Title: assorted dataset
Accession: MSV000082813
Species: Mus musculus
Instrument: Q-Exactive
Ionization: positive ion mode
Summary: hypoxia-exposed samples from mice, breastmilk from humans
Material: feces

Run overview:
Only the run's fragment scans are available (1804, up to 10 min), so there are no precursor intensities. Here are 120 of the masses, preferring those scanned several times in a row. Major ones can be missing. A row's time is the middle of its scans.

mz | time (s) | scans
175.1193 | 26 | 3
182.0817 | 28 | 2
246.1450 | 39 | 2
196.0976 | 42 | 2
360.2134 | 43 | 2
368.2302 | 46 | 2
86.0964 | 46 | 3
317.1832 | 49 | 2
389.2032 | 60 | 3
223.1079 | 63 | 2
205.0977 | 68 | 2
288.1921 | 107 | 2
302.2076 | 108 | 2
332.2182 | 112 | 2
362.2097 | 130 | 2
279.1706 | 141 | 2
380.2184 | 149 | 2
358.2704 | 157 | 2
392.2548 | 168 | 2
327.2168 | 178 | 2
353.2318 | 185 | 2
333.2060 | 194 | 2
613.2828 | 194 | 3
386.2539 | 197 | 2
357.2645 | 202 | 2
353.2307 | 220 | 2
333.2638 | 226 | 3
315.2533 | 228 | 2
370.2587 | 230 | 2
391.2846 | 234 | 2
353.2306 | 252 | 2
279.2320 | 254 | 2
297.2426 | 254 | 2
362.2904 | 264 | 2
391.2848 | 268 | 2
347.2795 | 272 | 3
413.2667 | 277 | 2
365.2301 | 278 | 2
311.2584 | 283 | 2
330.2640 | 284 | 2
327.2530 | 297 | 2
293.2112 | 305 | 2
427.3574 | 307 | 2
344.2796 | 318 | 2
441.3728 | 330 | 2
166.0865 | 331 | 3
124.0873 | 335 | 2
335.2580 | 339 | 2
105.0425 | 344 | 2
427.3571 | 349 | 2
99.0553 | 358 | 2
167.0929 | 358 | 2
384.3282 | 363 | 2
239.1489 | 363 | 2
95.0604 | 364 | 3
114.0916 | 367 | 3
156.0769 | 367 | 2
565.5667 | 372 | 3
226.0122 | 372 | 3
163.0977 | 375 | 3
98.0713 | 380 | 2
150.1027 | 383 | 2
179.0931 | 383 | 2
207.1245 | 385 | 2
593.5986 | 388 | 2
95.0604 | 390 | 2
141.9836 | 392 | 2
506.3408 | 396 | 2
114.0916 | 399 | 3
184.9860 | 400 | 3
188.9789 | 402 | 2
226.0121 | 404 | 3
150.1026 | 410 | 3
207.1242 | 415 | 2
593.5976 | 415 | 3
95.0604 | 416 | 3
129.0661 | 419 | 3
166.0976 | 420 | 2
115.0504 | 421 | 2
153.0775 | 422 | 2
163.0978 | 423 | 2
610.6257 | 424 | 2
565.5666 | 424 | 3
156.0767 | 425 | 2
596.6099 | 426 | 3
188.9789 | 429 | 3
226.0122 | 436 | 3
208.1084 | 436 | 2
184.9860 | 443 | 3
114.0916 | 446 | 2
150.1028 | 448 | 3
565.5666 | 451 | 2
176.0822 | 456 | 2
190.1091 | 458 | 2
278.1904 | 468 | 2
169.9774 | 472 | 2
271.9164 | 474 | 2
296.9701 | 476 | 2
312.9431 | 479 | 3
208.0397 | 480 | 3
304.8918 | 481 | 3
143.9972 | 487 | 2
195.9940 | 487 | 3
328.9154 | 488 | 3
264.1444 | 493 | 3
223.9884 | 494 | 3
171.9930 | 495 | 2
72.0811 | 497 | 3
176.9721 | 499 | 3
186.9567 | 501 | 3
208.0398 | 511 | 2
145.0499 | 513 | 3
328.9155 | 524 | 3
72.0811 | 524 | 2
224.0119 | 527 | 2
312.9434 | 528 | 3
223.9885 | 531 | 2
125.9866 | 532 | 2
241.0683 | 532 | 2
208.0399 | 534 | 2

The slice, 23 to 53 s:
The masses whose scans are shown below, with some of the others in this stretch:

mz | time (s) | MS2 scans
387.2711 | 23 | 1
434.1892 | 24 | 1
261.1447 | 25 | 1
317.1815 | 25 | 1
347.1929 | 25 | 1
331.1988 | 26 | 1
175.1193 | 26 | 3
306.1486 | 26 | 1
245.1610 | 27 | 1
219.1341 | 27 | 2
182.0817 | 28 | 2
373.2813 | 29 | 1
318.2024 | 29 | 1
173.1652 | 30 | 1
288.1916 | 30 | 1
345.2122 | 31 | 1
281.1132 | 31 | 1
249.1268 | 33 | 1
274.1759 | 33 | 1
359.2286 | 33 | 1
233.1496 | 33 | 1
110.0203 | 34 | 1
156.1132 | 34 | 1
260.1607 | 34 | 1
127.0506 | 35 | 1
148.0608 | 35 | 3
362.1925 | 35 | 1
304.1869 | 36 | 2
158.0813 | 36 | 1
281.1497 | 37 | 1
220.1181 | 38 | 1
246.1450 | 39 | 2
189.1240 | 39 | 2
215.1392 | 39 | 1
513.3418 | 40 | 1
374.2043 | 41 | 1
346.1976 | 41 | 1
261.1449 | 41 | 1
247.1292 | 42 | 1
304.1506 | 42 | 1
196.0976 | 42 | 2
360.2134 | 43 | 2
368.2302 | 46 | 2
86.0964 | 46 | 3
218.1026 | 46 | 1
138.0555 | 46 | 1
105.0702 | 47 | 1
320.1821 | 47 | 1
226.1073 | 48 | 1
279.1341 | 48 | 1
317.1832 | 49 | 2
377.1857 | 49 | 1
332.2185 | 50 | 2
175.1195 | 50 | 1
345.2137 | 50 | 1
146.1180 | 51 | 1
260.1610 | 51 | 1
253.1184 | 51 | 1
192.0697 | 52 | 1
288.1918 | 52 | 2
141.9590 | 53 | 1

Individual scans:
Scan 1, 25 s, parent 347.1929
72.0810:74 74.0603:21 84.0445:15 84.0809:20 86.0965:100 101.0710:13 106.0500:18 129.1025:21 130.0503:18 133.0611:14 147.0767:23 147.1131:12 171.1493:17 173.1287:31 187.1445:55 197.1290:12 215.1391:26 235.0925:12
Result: Ion C14H27N4O6+, likely [M+H]+ of C14H26N4O6; structure open.
Peak formulas, by exact mass:
- 72.0810: C4H10N+
- 74.0603: C3H8NO+
- 84.0445: C4H6NO+
- 84.0809: C5H10N+
- 86.0965: C5H12N+
- 101.0710: C4H9N2O+
- 106.0500: C3H8NO3+
- 129.1025: C6H13N2O+
- 130.0503: C5H8NO3+
- 133.0611: C4H9N2O3+
- 147.0767: C5H11N2O3+
- 147.1131: C6H15N2O2+
- 171.1493: C9H19N2O+ (loss of C5H8N2O5)
- 173.1287: C8H17N2O2+ (loss of C6H10N2O4)
- 187.1445: C9H19N2O2+ (loss of C5H8N2O4)
- 197.1290: C10H17N2O2+ (loss of C4H10N2O4)
- 215.1391: C10H19N2O3+ (loss of C4H8N2O3)
- 235.0925: C8H15N2O6+ (loss of C6H12N2)

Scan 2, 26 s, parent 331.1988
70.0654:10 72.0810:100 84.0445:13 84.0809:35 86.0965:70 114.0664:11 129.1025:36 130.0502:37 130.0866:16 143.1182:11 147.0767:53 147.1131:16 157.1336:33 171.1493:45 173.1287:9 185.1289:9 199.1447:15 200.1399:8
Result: Ion C14H27N4O5+, likely [M+H]+ of C14H26N4O5; structure open.
Peak formulas, by exact mass:
- 70.0654: C4H8N+
- 72.0810: C4H10N+
- 84.0445: C4H6NO+
- 84.0809: C5H10N+
- 86.0965: C5H12N+
- 114.0664: C4H8N3O+
- 129.1025: C6H13N2O+
- 130.0502: C5H8NO3+
- 130.0866: C6H12NO2+
- 143.1182: C7H15N2O+ (loss of C7H12N2O4)
- 147.0767: C5H11N2O3+ (loss of C9H16N2O2)
- 147.1131: C6H15N2O2+ (loss of C8H12N2O3)
- 157.1336: C8H17N2O+ (loss of C6H10N2O4)
- 171.1493: C9H19N2O+ (loss of C5H8N2O4)
- 173.1287: C8H17N2O2+ (loss of C6H10N2O3)
- 185.1289: C9H17N2O2+ (loss of C5H10N2O3)
- 199.1447: C10H19N2O2+ (loss of C4H8N2O3)
- 200.1399: C9H18N3O2+ (loss of C5H9NO3)

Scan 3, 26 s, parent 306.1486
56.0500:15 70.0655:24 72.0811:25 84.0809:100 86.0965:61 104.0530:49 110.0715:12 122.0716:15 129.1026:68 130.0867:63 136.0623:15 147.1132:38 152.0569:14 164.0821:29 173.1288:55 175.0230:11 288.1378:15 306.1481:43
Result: Ion C12H24N3O4S+, likely [M+H]+ of C12H23N3O4S; structure open. Likely class: Carboxylic acids and derivatives.
Peak formulas, by exact mass:
- 56.0500: C3H6N+
- 70.0655: C4H8N+
- 72.0811: C4H10N+
- 84.0809: C5H10N+
- 86.0965: C5H12N+
- 104.0530: C4H10NS+
- 110.0715: C5H8N3+ (loss of C7H16O4S)
- 122.0716: C6H8N3+
- 129.1026: C6H13N2O+ (loss of C6H11NO3S)
- 130.0867: C6H12NO2+ (loss of C6H12N2O2S)
- 147.1132: C6H15N2O2+ (loss of C6H9NO2S)
- 164.0821: C8H10N3O+
- 173.1288: C8H17N2O2+ (loss of C4H7NO2S)
- 288.1378: C12H22N3O3S+ (loss of H2O)
- 306.1481: C12H24N3O4S+ (precursor)
Structure candidates for C12H23N3O4S [M+H]+, most likely first:
- CSCCC(NC=O)C(=O)NC(CCCCN)C(=O)O (in silico) (20%)
- not listed (80%)

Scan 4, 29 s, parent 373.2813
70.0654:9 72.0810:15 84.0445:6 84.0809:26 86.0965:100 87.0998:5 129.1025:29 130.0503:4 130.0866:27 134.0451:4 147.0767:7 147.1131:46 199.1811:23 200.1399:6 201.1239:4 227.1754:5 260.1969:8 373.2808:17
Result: Formula C18H36N4O4, ion [M+H]+. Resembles isoleucylisoleucyllysine (CCC(C)C(N)C(=O)NC(C(=O)NC(CCCCN)C(=O)O)C(C)CC) but not peak for peak; possibly an isomer. (Organic Polymers > Polypeptides).
Peak formulas, by exact mass:
- 70.0654: C4H8N+
- 72.0810: C4H10N+
- 84.0445: C4H6NO+
- 84.0809: C5H10N+
- 86.0965: C5H12N+
- 129.1025: C6H13N2O+
- 130.0503: C5H8NO3+
- 130.0866: C6H12NO2+
- 147.1131: C6H15N2O2+
- 199.1811: C11H23N2O+ (loss of C7H14N2O3)
- 227.1754: C12H23N2O2+ (loss of C6H14N2O2)
- 260.1969: C12H26N3O3+ (loss of C6H11NO)
- 373.2808: C18H37N4O4+ (precursor)

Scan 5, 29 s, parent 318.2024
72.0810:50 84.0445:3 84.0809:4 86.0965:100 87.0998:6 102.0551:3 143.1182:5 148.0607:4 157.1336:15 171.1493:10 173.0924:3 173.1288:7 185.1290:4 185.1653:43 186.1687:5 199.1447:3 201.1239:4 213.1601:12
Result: Ion C14H28N3O5+, likely [M+H]+ of C14H27N3O5; structure open. Likely class: Polypeptides.
Peak formulas, by exact mass:
- 72.0810: C4H10N+
- 84.0809: C5H10N+
- 86.0965: C5H12N+
- 143.1182: C7H15N2O+ (loss of C7H13NO4)
- 157.1336: C8H17N2O+ (loss of C6H11NO4)
- 171.1493: C9H19N2O+ (loss of C5H9NO4)
- 173.1288: C8H17N2O2+ (loss of C6H11NO3)
- 185.1290: C9H17N2O2+ (loss of C5H11NO3)
- 185.1653: C10H21N2O+ (loss of C4H7NO4)
- 201.1239: C9H17N2O3+ (loss of C5H11NO2)
- 213.1601: C11H21N2O2+ (loss of C3H7NO3)

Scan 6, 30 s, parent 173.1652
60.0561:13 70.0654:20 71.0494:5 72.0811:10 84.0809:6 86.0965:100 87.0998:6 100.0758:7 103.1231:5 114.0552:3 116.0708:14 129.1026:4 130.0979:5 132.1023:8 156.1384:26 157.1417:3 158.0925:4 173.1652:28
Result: Ion C9H21N2O+, likely [M+H]+ of C9H20N2O; structure open. Likely class: Carboximidic acids and derivatives.
Peak formulas, by exact mass:
- 70.0654: C4H8N+ (loss of C5H13NO)
- 71.0494: C4H7O+ (loss of C5H14N2)
- 72.0811: C4H10N+ (loss of C5H11NO)
- 84.0809: C5H10N+ (loss of C4H11NO)
- 86.0965: C5H12N+ (loss of C4H9NO)
- 100.0758: C5H10NO+ (loss of C4H11N)
- 103.1231: C5H15N2+ (loss of C4H6O)
- 156.1384: C9H18NO+ (loss of NH3)
- 173.1652: C9H21N2O+ (precursor)

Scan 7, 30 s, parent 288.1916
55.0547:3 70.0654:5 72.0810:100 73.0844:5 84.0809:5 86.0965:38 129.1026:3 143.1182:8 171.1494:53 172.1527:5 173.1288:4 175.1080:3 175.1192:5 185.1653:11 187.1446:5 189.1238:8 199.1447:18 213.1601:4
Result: Ion C13H26N3O4+, likely [M+H]+ of C13H25N3O4; structure open.
Peak formulas, by exact mass:
- 70.0654: C4H8N+
- 72.0810: C4H10N+
- 84.0809: C5H10N+
- 86.0965: C5H12N+
- 143.1182: C7H15N2O+ (loss of C6H11NO3)
- 171.1494: C9H19N2O+ (loss of C4H7NO3)
- 173.1288: C8H17N2O2+ (loss of C5H9NO2)
- 185.1653: C10H21N2O+ (loss of C3H5NO3)
- 187.1446: C9H19N2O2+ (loss of C4H7NO2)
- 189.1238: C8H17N2O3+ (loss of C5H9NO)
- 199.1447: C10H19N2O2+ (loss of C3H7NO2)
Structure candidates for C13H25N3O4 [M+H]+, most likely first:
- Val-Val-Ala, CC(NC(=O)C(NC(=O)C(N)C(C)C)C(C)C)C(=O)O (27%)
- Val-Ala-Val, CC(NC(=O)C(N)C(C)C)C(=O)NC(C(=O)O)C(C)C (7%)
- not listed (66%)

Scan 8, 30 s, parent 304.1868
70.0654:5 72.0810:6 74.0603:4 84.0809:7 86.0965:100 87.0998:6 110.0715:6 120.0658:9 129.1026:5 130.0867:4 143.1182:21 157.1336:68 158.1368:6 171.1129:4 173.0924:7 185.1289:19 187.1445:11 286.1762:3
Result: Ion C13H26N3O5+, likely [M+H]+ of C13H25N3O5; structure open. Likely class: Polypeptides.
Peak formulas, by exact mass:
- 70.0654: C4H8N+
- 72.0810: C4H10N+
- 74.0603: C3H8NO+
- 84.0809: C5H10N+
- 86.0965: C5H12N+
- 110.0715: C5H8N3+ (loss of C8H18O5)
- 120.0658: C4H10NO3+ (loss of C9H16N2O2)
- 129.1026: C6H13N2O+ (loss of C7H13NO4)
- 143.1182: C7H15N2O+ (loss of C6H11NO4)
- 157.1336: C8H17N2O+ (loss of C5H9NO4)
- 173.0924: C7H13N2O3+ (loss of C6H13NO2)
- 185.1289: C9H17N2O2+ (loss of C4H9NO3)
- 187.1445: C9H19N2O2+ (loss of C4H7NO3)
Structure candidates for C13H25N3O5 [M+H]+, most likely first:
- Ile-Ala-Thr, CCC(C)C(N)C(=O)NC(C)C(=O)NC(C(=O)O)C(C)O (24%)
- Leu-Ala-Thr, CC(C)CC(N)C(=O)NC(C)C(=O)NC(C(=O)O)C(C)O (6%)
- not listed (70%)

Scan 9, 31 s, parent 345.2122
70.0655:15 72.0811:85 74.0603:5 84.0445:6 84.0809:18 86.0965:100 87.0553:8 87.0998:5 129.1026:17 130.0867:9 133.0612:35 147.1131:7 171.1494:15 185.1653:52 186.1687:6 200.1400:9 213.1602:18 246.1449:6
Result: Ion C15H29N4O5+, likely [M+H]+ of C15H28N4O5; structure open. Likely class: Polypeptides.
Peak formulas, by exact mass:
- 70.0655: C4H8N+
- 72.0811: C4H10N+
- 74.0603: C3H8NO+
- 84.0445: C4H6NO+
- 84.0809: C5H10N+
- 86.0965: C5H12N+
- 87.0553: C3H7N2O+
- 129.1026: C6H13N2O+
- 130.0867: C6H12NO2+
- 133.0612: C4H9N2O3+
- 147.1131: C6H15N2O2+ (loss of C9H14N2O3)
- 171.1494: C9H19N2O+ (loss of C6H10N2O4)
- 185.1653: C10H21N2O+ (loss of C5H8N2O4)
- 200.1400: C9H18N3O2+ (loss of C6H11NO3)
- 213.1602: C11H21N2O2+ (loss of C4H8N2O3)
- 246.1449: C10H20N3O4+ (loss of C5H9NO)

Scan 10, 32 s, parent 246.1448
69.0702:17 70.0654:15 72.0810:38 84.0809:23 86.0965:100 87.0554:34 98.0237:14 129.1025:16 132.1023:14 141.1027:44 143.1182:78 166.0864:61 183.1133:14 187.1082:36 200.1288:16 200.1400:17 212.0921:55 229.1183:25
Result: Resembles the [M+H]+ spectrum of aspartylleucine (CC(C)CC(NC(=O)C(N)CC(=O)O)C(=O)O, m/z 247.1288); the precursor differs by +HN -O. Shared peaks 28, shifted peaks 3. Ion C10H20N3O4+, neutral C10H19N3O4. The scaffold is a hypothesis.
Peak formulas, by exact mass:
- 69.0702: C5H9+ (loss of C5H11N3O4)
- 70.0654: C4H8N+ (loss of C6H12N2O4)
- 72.0810: C4H10N+ (loss of C6H10N2O4)
- 84.0809: C5H10N+ (loss of C5H10N2O4)
- 86.0965: C5H12N+ (loss of C5H8N2O4)
- 87.0554: C3H7N2O+ (loss of C7H13NO3)
- 98.0237: C4H4NO2+ (loss of C6H16N2O2)
- 129.1025: C6H13N2O+ (loss of C4H7NO3)
- 132.1023: C6H14NO2+ (loss of C4H6N2O2)
- 141.1027: C7H13N2O+ (loss of C3H7NO3)
- 143.1182: C7H15N2O+ (loss of C3H5NO3)
- 166.0864: C9H12NO2+
- 183.1133: C9H15N2O2+ (loss of CH5NO2)
- 187.1082: C8H15N2O3+ (loss of C2H5NO)
- 200.1400: C9H18N3O2+ (loss of CH2O2)
- 229.1183: C10H17N2O4+ (loss of NH3)

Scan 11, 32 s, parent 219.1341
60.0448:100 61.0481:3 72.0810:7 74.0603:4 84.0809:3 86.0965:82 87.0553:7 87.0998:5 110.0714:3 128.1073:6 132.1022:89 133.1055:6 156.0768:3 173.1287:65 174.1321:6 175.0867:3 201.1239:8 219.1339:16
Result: C9H18N2O4, seen as [M+H]+. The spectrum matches Serylleucine, CC(C)CC(NC(=O)C(N)CO)C(=O)O (MSI level 2). Could also be Ser-Ile (CCC(C)C(NC(=O)C(N)CO)C(=O)O). Compound class: Carboxylic acids and derivatives.
Peak formulas, by exact mass:
- 60.0448: C2H6NO+ (loss of C7H13NO3)
- 72.0810: C4H10N+ (loss of C5H9NO4)
- 74.0603: C3H8NO+ (loss of C6H11NO3)
- 84.0809: C5H10N+ (loss of C4H9NO4)
- 86.0965: C5H12N+ (loss of C4H7NO4)
- 87.0553: C3H7N2O+ (loss of C6H12O3)
- 128.1073: C7H14NO+ (loss of C2H5NO3)
- 132.1022: C6H14NO2+ (loss of C3H5NO2)
- 173.1287: C8H17N2O2+ (loss of CH2O2)
- 201.1239: C9H17N2O3+ (loss of H2O)
- 219.1339: C9H19N2O4+ (precursor)

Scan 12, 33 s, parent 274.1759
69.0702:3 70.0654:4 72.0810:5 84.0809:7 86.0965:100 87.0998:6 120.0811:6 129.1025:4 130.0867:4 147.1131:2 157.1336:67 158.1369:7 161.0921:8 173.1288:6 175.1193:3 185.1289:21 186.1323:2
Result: Ion C12H24N3O4+, likely [M+H]+ of C12H23N3O4; structure open. Likely class: Polypeptides.
Peak formulas, by exact mass:
- 72.0810: C4H10N+
- 84.0809: C5H10N+ (loss of C7H14N2O4)
- 86.0965: C5H12N+ (loss of C7H12N2O4)
- 120.0811: C8H10N+
- 157.1336: C8H17N2O+ (loss of C4H7NO3)
- 161.0921: C6H13N2O3+ (loss of C6H11NO)
- 173.1288: C8H17N2O2+ (loss of C4H7NO2)
- 185.1289: C9H17N2O2+ (loss of C3H7NO2)
Structure candidates for C12H23N3O4 [M+H]+, most likely first:
- Ile-Ala-Ala, CCC(C)C(N)C(=O)NC(C)C(=O)NC(C)C(=O)O (15%)
- Leu-Ala-Ala, CC(C)CC(N)C(=O)NC(C)C(=O)NC(C)C(=O)O (11%)
- not listed (74%)

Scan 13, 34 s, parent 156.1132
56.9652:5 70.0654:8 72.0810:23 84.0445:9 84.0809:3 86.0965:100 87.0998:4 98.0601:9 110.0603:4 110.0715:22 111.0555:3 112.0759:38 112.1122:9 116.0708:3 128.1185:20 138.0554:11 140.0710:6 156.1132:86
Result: Composition C7H14N3O+; not identified further.
Peak formulas, by exact mass:
- 70.0654: C4H8N+ (loss of C3H6N2O)
- 72.0810: C4H10N+ (loss of C3H4N2O)
- 84.0445: C4H6NO+ (loss of C3H8N2)
- 86.0965: C5H12N+ (loss of C2H2N2O)
- 98.0601: C5H8NO+ (loss of C2H6N2)
- 110.0715: C5H8N3+ (loss of C2H6O)
- 112.0759: C6H10NO+ (loss of CH4N2)
- 128.1185: C6H14N3+ (loss of CO)
- 156.1132: C7H14N3O+ (precursor)

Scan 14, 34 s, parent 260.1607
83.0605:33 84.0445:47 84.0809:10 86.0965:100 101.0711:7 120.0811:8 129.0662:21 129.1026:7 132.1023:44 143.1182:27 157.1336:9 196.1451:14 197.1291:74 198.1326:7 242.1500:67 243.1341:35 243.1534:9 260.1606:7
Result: Ion C11H22N3O4+, likely [M+H]+ of C11H21N3O4; structure open. Likely class: Carboxylic acids and derivatives.
Peak formulas, by exact mass:
- 83.0605: C4H7N2+ (loss of C7H15NO4)
- 84.0445: C4H6NO+ (loss of C7H16N2O3)
- 84.0809: C5H10N+ (loss of C6H12N2O4)
- 86.0965: C5H12N+ (loss of C6H10N2O4)
- 101.0711: C4H9N2O+ (loss of C7H13NO3)
- 120.0811: C8H10N+
- 129.0662: C5H9N2O2+ (loss of C6H13NO2)
- 129.1026: C6H13N2O+ (loss of C5H9NO3)
- 132.1023: C6H14NO2+ (loss of C5H8N2O2)
- 143.1182: C7H15N2O+ (loss of C4H7NO3)
- 157.1336: C8H17N2O+ (loss of C3H5NO3)
- 196.1451: C10H18N3O+ (loss of CH2O2 + H2O)
- 197.1291: C10H17N2O2+ (loss of CH5NO2)
- 242.1500: C11H20N3O3+ (loss of H2O)
- 243.1341: C11H19N2O4+ (loss of NH3)
- 260.1606: C11H22N3O4+ (precursor)
Structure candidates for C11H21N3O4 [M+H]+, most likely first:
- Gln-Ile, CCC(C)C(NC(=O)C(N)CCC(N)=O)C(=O)O (10%)
- Gln-Leu, CC(C)CC(NC(=O)C(N)CCC(N)=O)C(=O)O (6%)
- not listed (84%)

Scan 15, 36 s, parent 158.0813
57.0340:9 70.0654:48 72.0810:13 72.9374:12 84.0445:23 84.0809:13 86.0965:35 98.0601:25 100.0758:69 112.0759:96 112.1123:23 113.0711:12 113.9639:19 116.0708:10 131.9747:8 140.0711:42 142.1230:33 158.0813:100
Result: Ion C7H12NO3+, likely [M+H]+ of C7H11NO3; structure open.
Peak formulas, by exact mass:
- 57.0340: C3H5O+ (loss of C4H7NO2)
- 70.0654: C4H8N+ (loss of C3H4O3)
- 72.0810: C4H10N+ (loss of C3H2O3)
- 84.0445: C4H6NO+ (loss of C3H6O2)
- 84.0809: C5H10N+ (loss of C2H2O3)
- 86.0965: C5H12N+ (loss of C2O3)
- 98.0601: C5H8NO+ (loss of C2H4O2)
- 100.0758: C5H10NO+ (loss of C2H2O2)
- 112.0759: C6H10NO+ (loss of CH2O2)
- 116.0708: C5H10NO2+ (loss of C2H2O)
- 140.0711: C7H10NO2+ (loss of H2O)
- 158.0813: C7H12NO3+ (precursor)
Structure candidates for C7H11NO3 [M+H]+, most likely first:
- N-acetylproline, CC(=O)N1CCCC1C(=O)O (19%)
- not listed (81%)

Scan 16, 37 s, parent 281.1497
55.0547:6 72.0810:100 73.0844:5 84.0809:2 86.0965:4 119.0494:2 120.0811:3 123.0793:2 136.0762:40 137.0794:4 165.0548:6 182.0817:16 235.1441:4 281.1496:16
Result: Putatively Val-Tyr (C14H20N2O4, [M+H]+): CC(C)C(N)C(=O)NC(Cc1ccc(O)cc1)C(=O)O. Belongs to Organic acids and derivatives / Carboxylic acids and derivatives.
Peak formulas, by exact mass:
- 55.0547: C4H7+
- 72.0810: C4H10N+ valine immonium
- 119.0494: C8H7O+ (loss of C6H14N2O3)
- 136.0762: C8H10NO+ tyrosine immonium
- 165.0548: C9H9O3+ (*C(Cc1ccc(O)cc1)C(=O)O)
- 182.0817: C9H12NO3+ (*NC(Cc1ccc(O)cc1)C(=O)O)
- 235.1441: C13H19N2O2+ (loss of CH2O2)
- 281.1496: C14H21N2O4+ (precursor)

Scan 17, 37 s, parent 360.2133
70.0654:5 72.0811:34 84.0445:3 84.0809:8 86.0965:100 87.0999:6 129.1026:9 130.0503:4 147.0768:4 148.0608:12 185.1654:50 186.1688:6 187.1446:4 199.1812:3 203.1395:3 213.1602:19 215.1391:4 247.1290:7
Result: Ion C16H30N3O6+, likely [M+H]+ of C16H29N3O6; structure open. Likely class: Polypeptides.
Peak formulas, by exact mass:
- 70.0654: C4H8N+
- 72.0811: C4H10N+
- 84.0809: C5H10N+
- 86.0965: C5H12N+
- 129.1026: C6H13N2O+
- 130.0503: C5H8NO3+
- 147.0768: C5H11N2O3+
- 148.0608: C5H10NO4+
- 185.1654: C10H21N2O+ (loss of C6H9NO5)
- 187.1446: C9H19N2O2+ (loss of C7H11NO4)
- 213.1602: C11H21N2O2+ (loss of C5H9NO4)
- 247.1290: C10H19N2O5+ (loss of C6H11NO)
Structure candidates for C16H29N3O6 [M+H]+, most likely first:
- Ile-Val-Glu, CCC(C)C(N)C(=O)NC(C(=O)NC(CCC(=O)O)C(=O)O)C(C)C (48%)
- Leu-Val-Glu, CC(C)CC(N)C(=O)NC(C(=O)NC(CCC(=O)O)C(=O)O)C(C)C (6%)
- Val-Ile-Glu, CCC(C)C(NC(=O)C(N)C(C)C)C(=O)NC(CCC(=O)O)C(=O)O (4%)
- not listed (42%)

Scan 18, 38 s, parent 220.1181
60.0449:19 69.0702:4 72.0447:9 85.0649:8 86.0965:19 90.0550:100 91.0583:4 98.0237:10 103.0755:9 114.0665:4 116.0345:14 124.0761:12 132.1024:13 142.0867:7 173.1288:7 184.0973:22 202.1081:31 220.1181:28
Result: Formula C9H17NO5, ion [M+H]+. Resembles pantothenic acid (CC(C)(CO)C(O)C(=O)NCCC(=O)O) but not peak for peak; possibly an isomer. Class: Organic oxygen compounds / Organooxygen compounds.
Peak formulas, by exact mass:
- 69.0702: C5H9+ (loss of C4H9NO5)
- 72.0447: C3H6NO+ (loss of C6H12O4)
- 85.0649: C5H9O+ (loss of C4H9NO4)
- 86.0965: C5H12N+ (loss of C4H6O5)
- 90.0550: C3H8NO2+ (loss of C6H10O3)
- 98.0237: C4H4NO2+
- 103.0755: C5H11O2+ (loss of C4H7NO3)
- 116.0345: C4H6NO3+ (loss of C5H12O2)
- 124.0761: C7H10NO+
- 142.0867: C7H12NO2+ (loss of C2H6O3)
- 184.0973: C9H14NO3+ (loss of 2 H2O)
- 202.1081: C9H16NO4+ (loss of H2O)
- 220.1181: C9H18NO5+ (precursor)

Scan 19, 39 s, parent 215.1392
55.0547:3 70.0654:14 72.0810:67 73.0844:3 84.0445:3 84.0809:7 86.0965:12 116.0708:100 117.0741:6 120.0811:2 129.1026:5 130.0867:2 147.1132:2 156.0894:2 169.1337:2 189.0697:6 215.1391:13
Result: Putatively Valylproline (C10H18N2O3, [M+H]+): CC(C)C(N)C(=O)N1CCCC1C(=O)O. Compound class: Carboxylic acids and derivatives.
Peak formulas, by exact mass:
- 55.0547: C4H7+ (loss of C6H12N2O3)
- 70.0654: C4H8N+ pyrrolinium (proline/pyrrolidine immonium)
- 72.0810: C4H10N+ valine immonium
- 84.0445: C4H6NO+ (loss of C6H13NO2)
- 84.0809: C5H10N+ (loss of C5H9NO3)
- 86.0965: C5H12N+ (loss of C5H7NO3)
- 116.0708: C5H10NO2+ (*N1CCCC1C(=O)O)
- 129.1026: C6H13N2O+ (loss of C4H6O2)
- 130.0867: C6H12NO2+ (loss of C4H7NO)
- 147.1132: C6H15N2O2+ (loss of C4H4O)
- 215.1391: C10H19N2O3+ (precursor)

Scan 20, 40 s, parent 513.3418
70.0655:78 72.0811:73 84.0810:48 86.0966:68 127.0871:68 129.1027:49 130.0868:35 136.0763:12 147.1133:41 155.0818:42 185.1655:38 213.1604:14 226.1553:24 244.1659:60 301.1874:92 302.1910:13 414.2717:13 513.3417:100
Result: Ion C24H45N6O6+, likely [M+H]+ of C24H44N6O6; structure open. Likely class: Polypeptides.
Peak formulas, by exact mass:
- 70.0655: C4H8N+
- 72.0811: C4H10N+
- 84.0810: C5H10N+
- 86.0966: C5H12N+
- 127.0871: C6H11N2O+
- 129.1027: C6H13N2O+
- 130.0868: C6H12NO2+
- 136.0763: C8H10NO+
- 147.1133: C6H15N2O2+
- 155.0818: C7H11N2O2+
- 185.1655: C10H21N2O+
- 213.1604: C11H21N2O2+
- 226.1553: C11H20N3O2+
- 244.1659: C11H22N3O3+
- 301.1874: C13H25N4O4+
- 414.2717: C19H36N5O5+ (loss of C5H9NO)
- 513.3417: C24H45N6O6+ (precursor)

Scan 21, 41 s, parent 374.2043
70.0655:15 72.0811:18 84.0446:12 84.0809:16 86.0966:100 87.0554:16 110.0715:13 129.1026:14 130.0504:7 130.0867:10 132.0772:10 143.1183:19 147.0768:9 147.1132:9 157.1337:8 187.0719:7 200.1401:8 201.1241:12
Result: Ion C15H28N5O6+, likely [M+H]+ of C15H27N5O6; structure open. Likely class: Polypeptides.
Peak formulas, by exact mass:
- 70.0655: C4H8N+
- 72.0811: C4H10N+
- 84.0446: C4H6NO+
- 84.0809: C5H10N+
- 86.0966: C5H12N+
- 87.0554: C3H7N2O+
- 110.0715: C5H8N3+
- 129.1026: C6H13N2O+
- 130.0504: C5H8NO3+
- 130.0867: C6H12NO2+
- 132.0772: C4H10N3O2+
- 143.1183: C7H15N2O+
- 147.0768: C5H11N2O3+
- 147.1132: C6H15N2O2+
- 157.1337: C8H17N2O+
- 187.0719: C7H11N2O4+ (loss of C8H17N3O2)
- 200.1401: C9H18N3O2+ (loss of C6H10N2O4)
- 201.1241: C9H17N2O3+ (loss of C6H11N3O3)

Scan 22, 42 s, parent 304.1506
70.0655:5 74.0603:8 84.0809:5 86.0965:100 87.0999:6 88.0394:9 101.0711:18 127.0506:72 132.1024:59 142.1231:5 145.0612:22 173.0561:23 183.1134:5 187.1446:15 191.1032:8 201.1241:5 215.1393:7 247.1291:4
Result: Ion C12H22N3O6+, likely [M+H]+ of C12H21N3O6; structure open.
Peak formulas, by exact mass:
- 70.0655: C4H8N+
- 74.0603: C3H8NO+
- 84.0809: C5H10N+
- 86.0965: C5H12N+
- 88.0394: C3H6NO2+
- 101.0711: C4H9N2O+
- 127.0506: C5H7N2O2+ (loss of C7H15NO4)
- 132.1024: C6H14NO2+ (loss of C6H8N2O4)
- 142.1231: C8H16NO+ (loss of C4H6N2O5)
- 145.0612: C5H9N2O3+ (loss of C7H13NO3)
- 173.0561: C6H9N2O4+ (loss of C6H13NO2)
- 183.1134: C9H15N2O2+ (loss of C3H7NO4)
- 187.1446: C9H19N2O2+ (loss of C3H3NO4)
- 191.1032: C7H15N2O4+ (loss of C5H7NO2)
- 201.1241: C9H17N2O3+ (loss of C3H5NO3)
- 215.1393: C10H19N2O3+ (loss of C2H3NO3)
- 247.1291: C10H19N2O5+ (loss of C2H3NO)
Structure candidates for C12H21N3O6 [M+H]+, most likely first:
- Gly-Asp-Leu, CC(C)CC(NC(=O)C(CC(=O)O)NC(=O)CN)C(=O)O (11%)
- Gly-Asp-Ile, CCC(C)C(NC(=O)C(CC(=O)O)NC(=O)CN)C(=O)O (11%)
- not listed (78%)

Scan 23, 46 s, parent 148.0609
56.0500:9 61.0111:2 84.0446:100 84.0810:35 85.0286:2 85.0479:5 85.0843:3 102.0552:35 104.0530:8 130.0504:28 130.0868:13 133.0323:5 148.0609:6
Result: Composition C5H10NO4+; not identified further. Likely class: Carboxylic acids and derivatives. Possibly formed in the source.
Peak formulas, by exact mass:
- 56.0500: C3H6N+ (loss of C2H4O4)
- 84.0446: C4H6NO+ (loss of CH2O2 + H2O)
- 102.0552: C4H8NO2+ (loss of CH2O2)
- 130.0504: C5H8NO3+ (loss of H2O)
- 148.0609: C5H10NO4+ (precursor)

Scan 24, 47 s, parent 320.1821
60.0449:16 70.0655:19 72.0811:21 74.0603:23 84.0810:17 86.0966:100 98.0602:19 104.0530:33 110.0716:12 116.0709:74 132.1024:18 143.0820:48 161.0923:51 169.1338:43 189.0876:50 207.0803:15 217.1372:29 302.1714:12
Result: Ion C13H26N3O6+, likely [M+H]+ of C13H25N3O6; structure open. Likely class: Carboxylic acids and derivatives.
Peak formulas, by exact mass:
- 60.0449: C2H6NO+
- 70.0655: C4H8N+
- 72.0811: C4H10N+
- 74.0603: C3H8NO+
- 84.0810: C5H10N+
- 86.0966: C5H12N+
- 98.0602: C5H8NO+
- 110.0716: C5H8N3+
- 116.0709: C5H10NO2+
- 132.1024: C6H14NO2+ (loss of C7H12N2O4)
- 143.0820: C6H11N2O2+ (loss of C7H15NO4)
- 161.0923: C6H13N2O3+ (loss of C7H13NO3)
- 169.1338: C9H17N2O+ (loss of C4H9NO5)
- 189.0876: C7H13N2O4+ (loss of C6H13NO2)
- 302.1714: C13H24N3O5+ (loss of H2O)
Structure candidates for C13H25N3O6 [M+H]+, most likely first:
- Ser-Thr-Ile, CCC(C)C(NC(=O)C(NC(=O)C(N)CO)C(C)O)C(=O)O (11%)
- Ser-Thr-Leu, CC(C)CC(NC(=O)C(NC(=O)C(N)CO)C(C)O)C(=O)O (9%)
- not listed (80%)

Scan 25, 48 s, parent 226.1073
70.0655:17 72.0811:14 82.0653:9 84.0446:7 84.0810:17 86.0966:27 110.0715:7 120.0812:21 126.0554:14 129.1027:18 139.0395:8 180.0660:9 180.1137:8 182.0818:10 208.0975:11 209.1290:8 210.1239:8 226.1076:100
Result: Composition C11H16NO4+; not identified further.
Peak formulas, by exact mass:
- 70.0655: C4H8N+ (loss of C7H8O4)
- 72.0811: C4H10N+ (loss of C7H6O4)
- 82.0653: C5H8N+ (loss of C6H8O4)
- 84.0446: C4H6NO+ (loss of C7H10O3)
- 84.0810: C5H10N+ (loss of C6H6O4)
- 86.0966: C5H12N+ (loss of C6H4O4)
- 120.0812: C8H10N+ (loss of C3H6O4)
- 126.0554: C6H8NO2+ (loss of C5H8O2)
- 139.0395: C7H7O3+ (loss of C4H9NO)
- 180.0660: C9H10NO3+ (loss of C2H6O)
- 182.0818: C9H12NO3+ (loss of C2H4O)
- 208.0975: C11H14NO3+ (loss of H2O)
- 226.1076: C11H16NO4+ (precursor)

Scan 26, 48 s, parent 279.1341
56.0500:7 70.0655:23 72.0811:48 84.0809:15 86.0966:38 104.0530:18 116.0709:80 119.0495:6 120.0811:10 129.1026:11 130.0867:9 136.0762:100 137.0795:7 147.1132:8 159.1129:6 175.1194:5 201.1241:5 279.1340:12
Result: C14H18N2O4, [M+H]+: tyrosyl-proline or an isomer (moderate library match). NC(Cc1ccc(O)cc1)C(=O)N1CCCC1C(=O)O. (Organic acids and derivatives / Carboxylic acids and derivatives).
Peak formulas, by exact mass:
- 70.0655: C4H8N+
- 72.0811: C4H10N+
- 84.0809: C5H10N+ (loss of C9H9NO4)
- 86.0966: C5H12N+ (loss of C9H7NO4)
- 116.0709: C5H10NO2+ (loss of C9H9NO2)
- 119.0495: C8H7O+ (loss of C6H12N2O3)
- 120.0811: C8H10N+ (loss of C6H9NO4)
- 136.0762: C8H10NO+ (loss of C6H9NO3)
- 279.1340: C14H19N2O4+ (precursor)

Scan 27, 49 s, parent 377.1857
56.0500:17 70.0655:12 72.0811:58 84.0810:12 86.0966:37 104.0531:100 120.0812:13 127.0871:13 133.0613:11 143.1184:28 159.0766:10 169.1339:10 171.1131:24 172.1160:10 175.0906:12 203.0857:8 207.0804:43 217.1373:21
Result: Ion C15H29N4O5S+, likely [M+H]+ of C15H28N4O5S; structure open. Likely class: Polypeptides.
Peak formulas, by exact mass:
- 56.0500: C3H6N+
- 70.0655: C4H8N+
- 72.0811: C4H10N+
- 84.0810: C5H10N+
- 86.0966: C5H12N+
- 104.0531: C4H10NS+
- 120.0812: C8H10N+
- 127.0871: C6H11N2O+
- 133.0613: C4H9N2O3+
- 143.1184: C7H15N2O+
- 159.0766: C6H11N2O3+
- 169.1339: C9H17N2O+
- 171.1131: C8H15N2O2+
- 175.0906: C7H15N2OS+
- 203.0857: C8H15N2O2S+ (loss of C7H14N2O3)
- 217.1373: C10H21N2OS+ (loss of C5H8N2O4)
Structure candidates for C15H28N4O5S [M+H]+, most likely first:
- CSCCC(NC(=O)C(C)NC(=O)C(N)C(C)C)C(=O)NCC(=O)O (in silico) (10%)
- not listed (90%)

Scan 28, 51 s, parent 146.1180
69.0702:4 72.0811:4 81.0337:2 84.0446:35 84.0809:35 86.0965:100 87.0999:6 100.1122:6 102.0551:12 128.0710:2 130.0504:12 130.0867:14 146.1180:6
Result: Composition C7H16NO2+; not identified further. Likely class: Carboxylic acids and derivatives.
Peak formulas, by exact mass:
- 84.0446: C4H6NO+
- 84.0809: C5H10N+ (loss of C2H6O2)
- 86.0965: C5H12N+ (loss of C2H4O2)
- 100.1122: C6H14N+ (loss of CH2O2)
- 102.0551: C4H8NO2+ (loss of C3H8)
- 130.0867: C6H12NO2+ (loss of CH4)
- 146.1180: C7H16NO2+ (precursor)

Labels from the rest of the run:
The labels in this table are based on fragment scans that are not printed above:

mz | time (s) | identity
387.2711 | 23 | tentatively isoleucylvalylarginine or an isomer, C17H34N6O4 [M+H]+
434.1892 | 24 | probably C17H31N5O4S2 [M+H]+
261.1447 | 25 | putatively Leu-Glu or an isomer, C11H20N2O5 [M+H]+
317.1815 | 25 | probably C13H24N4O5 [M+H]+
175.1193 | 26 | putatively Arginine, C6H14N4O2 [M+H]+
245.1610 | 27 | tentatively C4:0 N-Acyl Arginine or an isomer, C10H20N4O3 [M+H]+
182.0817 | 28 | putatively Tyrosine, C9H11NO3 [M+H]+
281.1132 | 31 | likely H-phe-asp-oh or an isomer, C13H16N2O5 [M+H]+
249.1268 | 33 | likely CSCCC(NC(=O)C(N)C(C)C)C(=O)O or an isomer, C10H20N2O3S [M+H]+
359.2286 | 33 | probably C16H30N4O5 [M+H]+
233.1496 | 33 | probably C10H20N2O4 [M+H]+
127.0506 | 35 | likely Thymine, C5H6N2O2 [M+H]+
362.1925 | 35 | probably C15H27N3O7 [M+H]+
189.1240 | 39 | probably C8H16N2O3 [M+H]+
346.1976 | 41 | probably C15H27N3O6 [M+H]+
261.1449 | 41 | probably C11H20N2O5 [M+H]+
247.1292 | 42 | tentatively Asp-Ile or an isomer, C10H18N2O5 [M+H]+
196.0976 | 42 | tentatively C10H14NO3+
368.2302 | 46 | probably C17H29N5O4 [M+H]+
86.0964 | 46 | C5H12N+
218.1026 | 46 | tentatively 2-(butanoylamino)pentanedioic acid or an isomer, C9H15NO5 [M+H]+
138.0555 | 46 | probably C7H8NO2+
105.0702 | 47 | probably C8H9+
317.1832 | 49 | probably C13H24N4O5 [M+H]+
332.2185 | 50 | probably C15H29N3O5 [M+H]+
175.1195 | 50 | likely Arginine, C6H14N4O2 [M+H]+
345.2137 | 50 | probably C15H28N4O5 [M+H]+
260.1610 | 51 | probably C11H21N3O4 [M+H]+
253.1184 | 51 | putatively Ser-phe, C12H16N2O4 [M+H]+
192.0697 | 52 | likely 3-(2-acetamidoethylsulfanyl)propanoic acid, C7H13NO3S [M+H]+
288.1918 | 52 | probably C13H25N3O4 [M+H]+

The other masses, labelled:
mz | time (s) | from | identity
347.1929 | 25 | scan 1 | probably C14H26N4O6 [M+H]+
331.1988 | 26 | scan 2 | probably C14H26N4O5 [M+H]+
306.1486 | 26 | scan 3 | probably C12H23N3O4S [M+H]+
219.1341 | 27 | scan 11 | putatively Serylleucine or an isomer, C9H18N2O4 [M+H]+
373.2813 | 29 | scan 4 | tentatively isoleucylisoleucyllysine or an isomer, C18H36N4O4 [M+H]+
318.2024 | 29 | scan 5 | probably C14H27N3O5 [M+H]+
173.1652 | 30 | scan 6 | probably C9H20N2O [M+H]+
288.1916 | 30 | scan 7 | probably C13H25N3O4 [M+H]+
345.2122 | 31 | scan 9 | probably C15H28N4O5 [M+H]+
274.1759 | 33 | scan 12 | probably C12H23N3O4 [M+H]+
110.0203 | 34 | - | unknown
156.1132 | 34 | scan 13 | C7H14N3O+
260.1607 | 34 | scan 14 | probably C11H21N3O4 [M+H]+
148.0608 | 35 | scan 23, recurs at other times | C5H10NO4+ (perhaps background, or a peak's tail)
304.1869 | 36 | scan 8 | probably C13H25N3O5 [M+H]+
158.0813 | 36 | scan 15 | probably C7H11NO3 [M+H]+
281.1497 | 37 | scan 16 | putatively Val-Tyr, C14H20N2O4 [M+H]+
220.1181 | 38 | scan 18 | tentatively pantothenic acid or an isomer, C9H17NO5 [M+H]+
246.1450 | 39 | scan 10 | probably C10H19N3O4 [M+H]+
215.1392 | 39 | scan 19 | putatively Valylproline, C10H18N2O3 [M+H]+
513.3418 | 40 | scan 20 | probably C24H44N6O6 [M+H]+
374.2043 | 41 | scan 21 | probably C15H27N5O6 [M+H]+
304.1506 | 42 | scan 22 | probably C12H21N3O6 [M+H]+
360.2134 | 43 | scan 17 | probably C16H29N3O6 [M+H]+
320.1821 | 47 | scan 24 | probably C13H25N3O6 [M+H]+
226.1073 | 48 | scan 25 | C11H16NO4+
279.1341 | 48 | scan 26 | tentatively tyrosyl-proline or an isomer, C14H18N2O4 [M+H]+
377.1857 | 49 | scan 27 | probably C15H28N4O5S [M+H]+
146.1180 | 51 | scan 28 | C7H16NO2+
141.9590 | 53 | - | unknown